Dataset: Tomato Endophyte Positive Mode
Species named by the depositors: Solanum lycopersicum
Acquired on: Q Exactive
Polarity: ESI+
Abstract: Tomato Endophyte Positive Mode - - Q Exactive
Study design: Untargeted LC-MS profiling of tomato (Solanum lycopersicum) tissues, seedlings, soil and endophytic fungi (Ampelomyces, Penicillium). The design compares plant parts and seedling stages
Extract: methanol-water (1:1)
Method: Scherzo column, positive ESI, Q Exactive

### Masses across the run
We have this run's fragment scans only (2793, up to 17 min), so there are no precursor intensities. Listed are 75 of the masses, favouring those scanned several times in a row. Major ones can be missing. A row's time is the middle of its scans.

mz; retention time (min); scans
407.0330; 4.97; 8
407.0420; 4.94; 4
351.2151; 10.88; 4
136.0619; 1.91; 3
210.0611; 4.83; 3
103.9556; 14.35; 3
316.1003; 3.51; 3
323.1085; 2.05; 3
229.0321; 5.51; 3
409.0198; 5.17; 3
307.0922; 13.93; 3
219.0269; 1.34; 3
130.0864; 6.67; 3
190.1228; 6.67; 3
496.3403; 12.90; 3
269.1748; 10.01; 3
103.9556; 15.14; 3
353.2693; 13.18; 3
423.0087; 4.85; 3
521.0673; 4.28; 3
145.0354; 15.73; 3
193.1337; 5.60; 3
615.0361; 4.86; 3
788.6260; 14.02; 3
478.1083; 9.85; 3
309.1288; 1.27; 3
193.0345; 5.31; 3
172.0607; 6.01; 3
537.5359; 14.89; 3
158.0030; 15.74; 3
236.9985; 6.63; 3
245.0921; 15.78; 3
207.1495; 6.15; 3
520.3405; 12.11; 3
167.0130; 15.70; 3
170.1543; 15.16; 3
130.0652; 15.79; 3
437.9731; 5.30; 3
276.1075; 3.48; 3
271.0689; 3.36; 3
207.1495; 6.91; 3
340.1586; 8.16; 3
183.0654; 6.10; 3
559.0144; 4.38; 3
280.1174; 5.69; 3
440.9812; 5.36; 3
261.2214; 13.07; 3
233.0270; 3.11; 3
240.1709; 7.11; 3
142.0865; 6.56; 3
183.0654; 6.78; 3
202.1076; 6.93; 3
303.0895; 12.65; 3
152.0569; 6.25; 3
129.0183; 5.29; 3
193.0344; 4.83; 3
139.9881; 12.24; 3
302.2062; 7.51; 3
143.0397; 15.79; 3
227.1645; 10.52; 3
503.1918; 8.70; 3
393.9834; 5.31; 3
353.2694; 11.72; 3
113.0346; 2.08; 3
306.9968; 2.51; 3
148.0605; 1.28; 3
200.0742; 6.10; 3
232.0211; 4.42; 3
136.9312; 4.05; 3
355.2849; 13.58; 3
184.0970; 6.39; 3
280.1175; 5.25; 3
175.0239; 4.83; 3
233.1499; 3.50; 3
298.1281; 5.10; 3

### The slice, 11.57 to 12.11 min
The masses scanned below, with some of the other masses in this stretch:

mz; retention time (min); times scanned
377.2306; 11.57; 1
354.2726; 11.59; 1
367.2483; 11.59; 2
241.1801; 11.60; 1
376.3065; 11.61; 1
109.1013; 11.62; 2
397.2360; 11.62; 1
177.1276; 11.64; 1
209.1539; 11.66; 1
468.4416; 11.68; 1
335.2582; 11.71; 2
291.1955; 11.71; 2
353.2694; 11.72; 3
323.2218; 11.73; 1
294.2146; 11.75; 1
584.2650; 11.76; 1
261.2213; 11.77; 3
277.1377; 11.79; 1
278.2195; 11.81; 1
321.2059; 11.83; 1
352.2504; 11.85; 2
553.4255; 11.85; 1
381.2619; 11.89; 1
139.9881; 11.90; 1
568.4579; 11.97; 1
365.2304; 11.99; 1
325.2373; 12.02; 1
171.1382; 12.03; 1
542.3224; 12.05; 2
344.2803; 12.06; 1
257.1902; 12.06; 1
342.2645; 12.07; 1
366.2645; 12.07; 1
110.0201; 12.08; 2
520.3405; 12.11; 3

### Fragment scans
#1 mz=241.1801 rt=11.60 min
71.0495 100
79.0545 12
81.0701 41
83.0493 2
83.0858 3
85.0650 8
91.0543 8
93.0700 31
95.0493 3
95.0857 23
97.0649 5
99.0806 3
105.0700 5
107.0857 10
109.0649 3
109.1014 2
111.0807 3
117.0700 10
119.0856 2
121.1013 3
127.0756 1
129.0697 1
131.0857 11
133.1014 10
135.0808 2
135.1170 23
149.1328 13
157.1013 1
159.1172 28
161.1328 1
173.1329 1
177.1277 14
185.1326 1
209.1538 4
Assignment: C14H25O3+; most likely C14H24O3 as [M+H]+. No structure assigned. Estimated probability 0.87.
Structure candidates for C14H24O3 [M+H]+, most likely first:
  methyl 12-methoxydodeca-9,11-dienoate, COC=CC=CCCCCCCCC(=O)OC, p=21%
  not listed, p=79%
Peaks:
  m/z 71.0495 C4H7O+
  m/z 79.0545 C6H7+
  m/z 81.0701 C6H9+
  m/z 85.0650 C5H9O+
  m/z 91.0543 C7H7+
  m/z 93.0700 C7H9+
  m/z 95.0857 C7H11+
  m/z 97.0649 C6H9O+
  m/z 105.0700 C8H9+
  m/z 107.0857 C8H11+
  m/z 117.0700 C9H9+
  m/z 131.0857 C10H11+
  m/z 135.1170 C10H15+
  m/z 149.1328 C11H17+
  m/z 159.1172 C12H15+
  m/z 177.1277 C12H17O+

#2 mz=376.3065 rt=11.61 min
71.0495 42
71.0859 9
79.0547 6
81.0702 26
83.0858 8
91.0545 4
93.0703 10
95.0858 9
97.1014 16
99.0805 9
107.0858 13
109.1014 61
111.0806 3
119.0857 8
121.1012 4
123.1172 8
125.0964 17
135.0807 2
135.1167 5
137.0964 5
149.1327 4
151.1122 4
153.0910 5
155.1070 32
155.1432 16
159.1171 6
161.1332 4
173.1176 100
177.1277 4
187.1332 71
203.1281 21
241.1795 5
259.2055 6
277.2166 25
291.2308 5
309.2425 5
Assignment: C20H42NO5+; most likely C20H38O5 as [M+NH4]+. No structure assigned. Estimated probability 0.88.
Peaks:
  m/z 71.0495 C4H7O+
  m/z 71.0859 C5H11+
  m/z 79.0547 C6H7+
  m/z 81.0702 C6H9+
  m/z 83.0858 C6H11+
  m/z 93.0703 C7H9+
  m/z 95.0858 C7H11+
  m/z 97.1014 C7H13+
  m/z 99.0805 C6H11O+
  m/z 107.0858 C8H11+
  m/z 109.1014 C8H13+
  m/z 119.0857 C9H11+
  m/z 123.1172 C9H15+
  m/z 125.0964 C8H13O+
  m/z 135.1167 C10H15+
  m/z 137.0964 C9H13O+
  m/z 149.1327 C11H17+
  m/z 151.1122 C10H15O+
  m/z 153.0910 C9H13O2+
  m/z 155.1070 C9H15O2+
  m/z 155.1432 C10H19O+
  m/z 159.1171 C12H15+
  m/z 173.1176 C9H17O3+
  m/z 177.1277 C12H17O+
  m/z 187.1332 C10H19O3+
  m/z 203.1281 C10H19O4+
  m/z 259.2055 C18H27O+
  m/z 277.2166 C18H29O2+
  m/z 309.2425 C19H33O3+

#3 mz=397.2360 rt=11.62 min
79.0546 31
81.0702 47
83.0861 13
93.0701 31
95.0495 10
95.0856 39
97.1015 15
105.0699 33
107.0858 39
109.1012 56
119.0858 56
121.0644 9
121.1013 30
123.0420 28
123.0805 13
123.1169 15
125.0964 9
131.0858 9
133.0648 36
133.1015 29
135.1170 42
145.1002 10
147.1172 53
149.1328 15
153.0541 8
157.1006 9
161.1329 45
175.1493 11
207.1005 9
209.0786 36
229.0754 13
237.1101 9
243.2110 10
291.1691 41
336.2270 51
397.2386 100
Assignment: Appears at about the same time as scan 2, and together they fit one molecule, C20H38O5, as [M+NH4]+ there and [M+K]+ here. From this scan alone: Small ions: 161.1329 C12H17+, 149.1328 C11H17+, 147.1172 C11H15+, 135.1170 C10H15+, 133.1015 C10H13+, 131.0858 C10H11+, 125.0964 C8H13O+, 123.1169 C9H15+, 123.0805 C8H11O+, 121.1013 C9H13+, 119.0858 C9H11+, 109.1012 C8H13+, 107.0858 C8H11+, 105.0699 C8H9+, 97.1015 C7H13+, 95.0856 C7H11+, 95.0495 C6H7O+, 93.0701 C7H9+, 83.0861 C6H11+, 81.0702 C6H9+, 79.0546 C6H7+.

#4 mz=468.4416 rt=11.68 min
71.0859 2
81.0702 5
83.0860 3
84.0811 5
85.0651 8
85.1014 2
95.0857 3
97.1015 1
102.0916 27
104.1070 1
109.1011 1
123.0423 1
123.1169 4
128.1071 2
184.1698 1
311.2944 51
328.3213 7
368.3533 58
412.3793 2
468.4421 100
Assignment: Likely CCCCCCCCCCCCCCCCCC(=O)OCCN1C(C)(C)CC(O)CC1(C)C or a close isomer (C29H57NO3, [M+H]+). Estimated probability 0.71.
Peaks:
  m/z 81.0702 C6H9+
  m/z 83.0860 C6H11+
  m/z 84.0811 C5H10N+
  m/z 85.0651 C5H9O+
  m/z 95.0857 C7H11+
  m/z 102.0916 C5H12NO+
  m/z 123.1169 C9H15+
  m/z 311.2944 C20H39O2+
  m/z 328.3213 C20H42NO2+
  m/z 368.3533 C23H46NO2+
  m/z 468.4421 C29H58NO3+ (precursor)

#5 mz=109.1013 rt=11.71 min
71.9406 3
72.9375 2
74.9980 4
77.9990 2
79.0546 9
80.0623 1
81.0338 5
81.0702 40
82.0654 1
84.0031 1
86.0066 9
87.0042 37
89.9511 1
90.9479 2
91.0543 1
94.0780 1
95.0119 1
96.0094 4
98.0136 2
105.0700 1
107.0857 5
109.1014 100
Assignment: The ion is C8H13+.

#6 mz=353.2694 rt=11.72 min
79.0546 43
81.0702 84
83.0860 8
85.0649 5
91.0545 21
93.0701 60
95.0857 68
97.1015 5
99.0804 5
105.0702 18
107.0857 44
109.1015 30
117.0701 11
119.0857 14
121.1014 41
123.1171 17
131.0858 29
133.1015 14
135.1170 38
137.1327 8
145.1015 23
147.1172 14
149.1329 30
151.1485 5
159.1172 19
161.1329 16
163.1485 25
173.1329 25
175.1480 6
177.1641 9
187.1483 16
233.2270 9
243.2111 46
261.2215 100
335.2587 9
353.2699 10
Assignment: Tentatively the lipid MG 18:3 (C21H36O4, [M+H]+). Estimated probability 0.57.
Peaks:
  m/z 79.0546 C6H7+
  m/z 81.0702 C6H9+
  m/z 83.0860 C6H11+
  m/z 85.0649 C5H9O+
  m/z 91.0545 C7H7+
  m/z 93.0701 C7H9+
  m/z 95.0857 C7H11+
  m/z 97.1015 C7H13+
  m/z 99.0804 C6H11O+
  m/z 105.0702 C8H9+
  m/z 107.0857 C8H11+
  m/z 109.1015 C8H13+
  m/z 117.0701 C9H9+
  m/z 119.0857 C9H11+
  m/z 121.1014 C9H13+
  m/z 123.1171 C9H15+
  m/z 131.0858 C10H11+
  m/z 133.1015 C10H13+
  m/z 135.1170 C10H15+
  m/z 137.1327 C10H17+
  m/z 145.1015 C11H13+
  m/z 147.1172 C11H15+
  m/z 149.1329 C11H17+
  m/z 151.1485 C11H19+
  m/z 159.1172 C12H15+
  m/z 161.1329 C12H17+
  m/z 163.1485 C12H19+
  m/z 173.1329 C13H17+
  m/z 175.1480 C13H19+
  m/z 177.1641 C13H21+
  m/z 187.1483 C14H19+
  m/z 233.2270 C17H29+
  m/z 243.2111 C18H27+
  m/z 261.2215 C18H29O+
  m/z 335.2587 C21H35O3+
  m/z 353.2699 C21H37O4+ (precursor)

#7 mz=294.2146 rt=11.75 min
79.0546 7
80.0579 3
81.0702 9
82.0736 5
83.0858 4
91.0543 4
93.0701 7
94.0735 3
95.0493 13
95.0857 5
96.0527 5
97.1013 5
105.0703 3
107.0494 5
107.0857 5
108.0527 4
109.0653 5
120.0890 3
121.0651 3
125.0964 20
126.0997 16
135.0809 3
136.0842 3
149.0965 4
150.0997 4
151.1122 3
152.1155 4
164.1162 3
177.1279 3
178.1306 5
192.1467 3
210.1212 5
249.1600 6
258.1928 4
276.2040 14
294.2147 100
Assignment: The ion is C18H29O3+. What was isolated is the M+1 isotope of that ion. Estimated probability 0.98.

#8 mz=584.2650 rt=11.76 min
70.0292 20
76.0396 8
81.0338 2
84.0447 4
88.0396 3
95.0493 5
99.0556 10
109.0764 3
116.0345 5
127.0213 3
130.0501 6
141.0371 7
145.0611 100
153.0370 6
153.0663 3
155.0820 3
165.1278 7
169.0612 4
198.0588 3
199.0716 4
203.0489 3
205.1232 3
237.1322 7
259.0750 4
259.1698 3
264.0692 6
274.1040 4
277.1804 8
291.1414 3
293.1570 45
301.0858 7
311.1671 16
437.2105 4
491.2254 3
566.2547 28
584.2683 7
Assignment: Mass differences fit H2O to 566.2547. Small ions: 165.1278 C11H17O+, 145.0611 C5H9N2O3+, 130.0501 C5H8NO3+, 116.0345 C4H6NO3+, 99.0556 C4H7N2O+, 76.0396 C2H6NO2+, 70.0292 C3H4NO+. Ranked ion formulas (unconfirmed): C28H38N7O5S+, score 0.09.

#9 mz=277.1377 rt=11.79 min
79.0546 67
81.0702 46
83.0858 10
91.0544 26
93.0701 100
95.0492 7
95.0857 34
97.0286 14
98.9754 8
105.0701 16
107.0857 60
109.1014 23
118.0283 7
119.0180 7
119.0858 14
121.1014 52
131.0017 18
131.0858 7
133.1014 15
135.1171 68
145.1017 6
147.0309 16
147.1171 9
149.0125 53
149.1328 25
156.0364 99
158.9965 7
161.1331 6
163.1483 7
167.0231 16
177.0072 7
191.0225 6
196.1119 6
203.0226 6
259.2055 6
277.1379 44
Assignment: Small ions: 163.1483 C12H19+, 161.1331 C12H17+, 149.1328 C11H17+, 147.1171 C11H15+, 145.1017 C11H13+, 135.1171 C10H15+, 133.1014 C10H13+, 131.0858 C10H11+, 121.1014 C9H13+, 119.0858 C9H11+, 109.1014 C8H13+, 107.0857 C8H11+, 105.0701 C8H9+, 97.0286 C5H5O2+, 95.0857 C7H11+, 95.0492 C6H7O+, 93.0701 C7H9+, 91.0544 C7H7+, 83.0858 C6H11+, 81.0702 C6H9+, 79.0546 C6H7+. Possible markers: 91.0544 (benzyl or tropylium).

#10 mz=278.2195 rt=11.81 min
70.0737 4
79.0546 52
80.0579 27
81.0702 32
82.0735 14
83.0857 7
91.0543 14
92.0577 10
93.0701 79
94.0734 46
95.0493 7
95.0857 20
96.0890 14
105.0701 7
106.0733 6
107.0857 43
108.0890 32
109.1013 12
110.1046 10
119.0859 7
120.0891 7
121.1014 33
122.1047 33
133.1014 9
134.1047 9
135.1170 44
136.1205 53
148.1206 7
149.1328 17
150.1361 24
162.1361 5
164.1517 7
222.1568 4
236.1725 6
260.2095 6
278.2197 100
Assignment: The ion is C18H29O2+. Estimated probability 0.97. Likely class: Fatty Acyls. What was isolated is the M+1 isotope of that ion.

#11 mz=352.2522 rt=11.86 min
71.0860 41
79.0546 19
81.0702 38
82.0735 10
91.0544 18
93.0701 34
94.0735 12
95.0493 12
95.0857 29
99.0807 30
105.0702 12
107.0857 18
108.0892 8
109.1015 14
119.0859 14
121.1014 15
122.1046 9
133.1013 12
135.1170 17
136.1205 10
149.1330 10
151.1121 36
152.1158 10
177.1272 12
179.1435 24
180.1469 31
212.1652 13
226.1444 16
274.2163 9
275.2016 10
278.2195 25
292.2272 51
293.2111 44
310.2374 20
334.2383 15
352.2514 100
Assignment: Tentative composition C17H38NO4S+. This scan alone may not settle the call. Estimated probability 0.65.
Peaks:
  m/z 71.0860 C5H11+
  m/z 79.0546 C6H7+
  m/z 81.0702 C6H9+
  m/z 91.0544 C7H7+
  m/z 93.0701 C7H9+
  m/z 95.0493 C6H7O+
  m/z 95.0857 C7H11+
  m/z 99.0807 C6H11O+
  m/z 105.0702 C8H9+
  m/z 107.0857 C8H11+
  m/z 109.1015 C8H13+
  m/z 119.0859 C9H11+
  m/z 121.1014 C9H13+
  m/z 133.1013 C10H13+
  m/z 135.1170 C10H15+
  m/z 149.1330 C11H17+
  m/z 151.1121 C10H15O+
  m/z 177.1272 C12H17O+
  m/z 179.1435 C12H19O+
  m/z 352.2514 C17H38NO4S+ (precursor)

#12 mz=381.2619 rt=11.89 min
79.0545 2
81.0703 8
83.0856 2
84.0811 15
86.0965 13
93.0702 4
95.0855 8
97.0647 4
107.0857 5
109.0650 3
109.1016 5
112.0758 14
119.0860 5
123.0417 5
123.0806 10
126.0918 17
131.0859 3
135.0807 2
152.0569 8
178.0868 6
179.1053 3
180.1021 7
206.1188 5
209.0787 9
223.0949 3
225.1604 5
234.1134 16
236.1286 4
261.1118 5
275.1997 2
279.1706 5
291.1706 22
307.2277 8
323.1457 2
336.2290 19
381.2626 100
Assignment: Small ions: 135.0807 C9H11O+, 131.0859 C10H11+, 126.0918 C7H12NO+, 123.0806 C8H11O+, 119.0860 C9H11+, 112.0758 C6H10NO+, 109.1016 C8H13+, 109.0650 C7H9O+, 107.0857 C8H11+, 97.0647 C6H9O+, 95.0855 C7H11+, 93.0702 C7H9+, 86.0965 C5H12N+, 84.0811 C5H10N+, 83.0856 C6H11+, 81.0703 C6H9+, 79.0545 C6H7+. Possible markers: 86.0965 (leucine or isoleucine immonium), 84.0811 (lysine or pipecolate immonium).

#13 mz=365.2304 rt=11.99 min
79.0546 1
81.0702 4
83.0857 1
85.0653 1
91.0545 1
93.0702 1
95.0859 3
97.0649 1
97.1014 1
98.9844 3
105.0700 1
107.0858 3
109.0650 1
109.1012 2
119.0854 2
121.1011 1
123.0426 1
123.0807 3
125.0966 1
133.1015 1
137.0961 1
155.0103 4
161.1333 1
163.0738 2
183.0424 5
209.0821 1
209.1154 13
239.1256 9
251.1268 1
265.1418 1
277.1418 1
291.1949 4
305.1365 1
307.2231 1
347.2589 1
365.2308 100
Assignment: Tentative composition C19H34NaO5+. Estimated probability 0.53.
Peaks:
  m/z 79.0546 C6H7+
  m/z 81.0702 C6H9+
  m/z 83.0857 C6H11+
  m/z 85.0653 C5H9O+
  m/z 91.0545 C7H7+
  m/z 93.0702 C7H9+
  m/z 95.0859 C7H11+
  m/z 97.0649 C6H9O+
  m/z 97.1014 C7H13+
  m/z 105.0700 C8H9+
  m/z 107.0858 C8H11+
  m/z 109.0650 C7H9O+
  m/z 109.1012 C8H13+
  m/z 119.0854 C9H11+
  m/z 121.1011 C9H13+
  m/z 123.0426 C5H8NaO2+
  m/z 123.0807 C8H11O+
  m/z 125.0966 C8H13O+
  m/z 133.1015 C10H13+
  m/z 137.0961 C9H13O+
  m/z 161.1333 C12H17+
  m/z 163.0738 C8H12NaO2+
  m/z 209.1154 C10H18NaO3+
  m/z 239.1256 C11H20NaO4+
  m/z 251.1268 C12H20NaO4+
  m/z 265.1418 C13H22NaO4+
  m/z 277.1418 C14H22NaO4+
  m/z 365.2308 C19H34NaO5+ (precursor)

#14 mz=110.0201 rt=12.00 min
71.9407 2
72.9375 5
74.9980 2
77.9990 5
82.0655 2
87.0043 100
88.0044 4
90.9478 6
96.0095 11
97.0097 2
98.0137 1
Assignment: Likely inorganic or metal-containing ion. Estimated probability 0.92.

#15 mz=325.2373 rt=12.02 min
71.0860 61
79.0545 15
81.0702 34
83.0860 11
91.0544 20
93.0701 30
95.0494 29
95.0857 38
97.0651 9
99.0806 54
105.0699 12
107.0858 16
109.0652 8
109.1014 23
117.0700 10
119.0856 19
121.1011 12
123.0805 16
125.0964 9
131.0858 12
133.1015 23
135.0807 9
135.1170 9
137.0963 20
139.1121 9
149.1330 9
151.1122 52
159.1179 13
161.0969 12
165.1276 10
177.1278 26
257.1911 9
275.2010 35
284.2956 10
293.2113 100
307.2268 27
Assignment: Tentatively the lipid FA 18:3;O2 methyl ester (C19H32O4, [M+H]+). Estimated probability 0.52.
Peaks:
  m/z 71.0860 C5H11+
  m/z 79.0545 C6H7+
  m/z 81.0702 C6H9+
  m/z 83.0860 C6H11+
  m/z 91.0544 C7H7+
  m/z 93.0701 C7H9+
  m/z 95.0494 C6H7O+
  m/z 95.0857 C7H11+
  m/z 97.0651 C6H9O+
  m/z 99.0806 C6H11O+
  m/z 105.0699 C8H9+
  m/z 107.0858 C8H11+
  m/z 109.0652 C7H9O+
  m/z 109.1014 C8H13+
  m/z 117.0700 C9H9+
  m/z 119.0856 C9H11+
  m/z 121.1011 C9H13+
  m/z 123.0805 C8H11O+
  m/z 125.0964 C8H13O+
  m/z 131.0858 C10H11+
  m/z 133.1015 C10H13+
  m/z 135.0807 C9H11O+
  m/z 135.1170 C10H15+
  m/z 137.0963 C9H13O+
  m/z 139.1121 C9H15O+
  m/z 149.1330 C11H17+
  m/z 151.1122 C10H15O+
  m/z 159.1179 C12H15+
  m/z 161.0969 C11H13O+
  m/z 165.1276 C11H17O+
  m/z 177.1278 C12H17O+
  m/z 257.1911 C18H25O+
  m/z 275.2010 C18H27O2+
  m/z 293.2113 C18H29O3+
  m/z 307.2268 C19H31O3+

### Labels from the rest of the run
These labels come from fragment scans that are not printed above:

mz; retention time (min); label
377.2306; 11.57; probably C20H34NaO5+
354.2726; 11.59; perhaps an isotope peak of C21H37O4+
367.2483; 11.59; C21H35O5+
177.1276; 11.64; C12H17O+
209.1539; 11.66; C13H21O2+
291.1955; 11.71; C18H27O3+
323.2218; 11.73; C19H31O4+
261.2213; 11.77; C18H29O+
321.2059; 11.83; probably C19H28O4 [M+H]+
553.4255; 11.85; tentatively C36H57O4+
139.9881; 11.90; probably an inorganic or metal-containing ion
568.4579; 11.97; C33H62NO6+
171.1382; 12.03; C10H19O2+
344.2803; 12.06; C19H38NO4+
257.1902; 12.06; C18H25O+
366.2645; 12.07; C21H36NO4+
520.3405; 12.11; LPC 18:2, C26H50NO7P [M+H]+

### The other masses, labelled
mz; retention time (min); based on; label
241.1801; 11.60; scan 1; probably C14H24O3 [M+H]+
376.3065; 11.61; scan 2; probably C20H38O5 [M+NH4]+
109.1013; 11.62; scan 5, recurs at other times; probably C8H13+ (perhaps background, or a peak's tail)
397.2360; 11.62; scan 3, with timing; probably [M+K]+ of the molecule that gives 376.3065 (C20H38O5)
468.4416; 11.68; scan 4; likely CCCCCCCCCCCCCCCCCC(=O)OCCN1C(C)(C)CC(O)CC1(C)C or an isomer, C29H57NO3 [M+H]+, usually a lab contaminant
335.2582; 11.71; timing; probably [M+H-H2O]+ of the molecule that gives 353.2694 (tentatively MG 18:3)
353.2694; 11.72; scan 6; tentatively MG 18:3, C21H36O4 [M+H]+
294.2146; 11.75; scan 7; perhaps an isotope peak of C18H29O3+
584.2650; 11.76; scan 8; unknown
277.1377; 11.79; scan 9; unknown
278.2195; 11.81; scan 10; perhaps an isotope peak of C18H29O2+
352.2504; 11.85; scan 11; tentatively C17H38NO4S+
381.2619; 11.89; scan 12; unknown
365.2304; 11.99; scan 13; tentatively C19H34NaO5+
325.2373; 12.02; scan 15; tentatively FA 18:3;O2 methyl ester, C19H32O4 [M+H]+
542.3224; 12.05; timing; probably [M+Na]+ of the molecule that gives 520.3405 (LPC 18:2)
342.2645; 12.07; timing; probably [M+NH4]+ of the molecule that gives 325.2373 (tentatively FA 18:3;O2 methyl ester)
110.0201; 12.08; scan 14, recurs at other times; probably an inorganic or metal-containing ion (perhaps background, or a peak's tail)

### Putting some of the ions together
- At 11.61 min, 2 masses probably come from one molecule, C20H38O5: 376.3065 [M+NH4]+ and 397.2360 [M+K]+.
- At 11.72 min, 2 masses probably come from one molecule, tentatively MG 18:3 (C21H36O4): 353.2694 [M+H]+ and 335.2582 [M+H-H2O]+.
- At 12.02 min, 2 masses probably come from one molecule, tentatively FA 18:3;O2 methyl ester (C19H32O4): 325.2373 [M+H]+ and 342.2645 [M+NH4]+.
- At 12.11 min, 2 masses probably come from one molecule, LPC 18:2 (C26H50NO7P): 520.3405 [M+H]+ and 542.3224 [M+Na]+.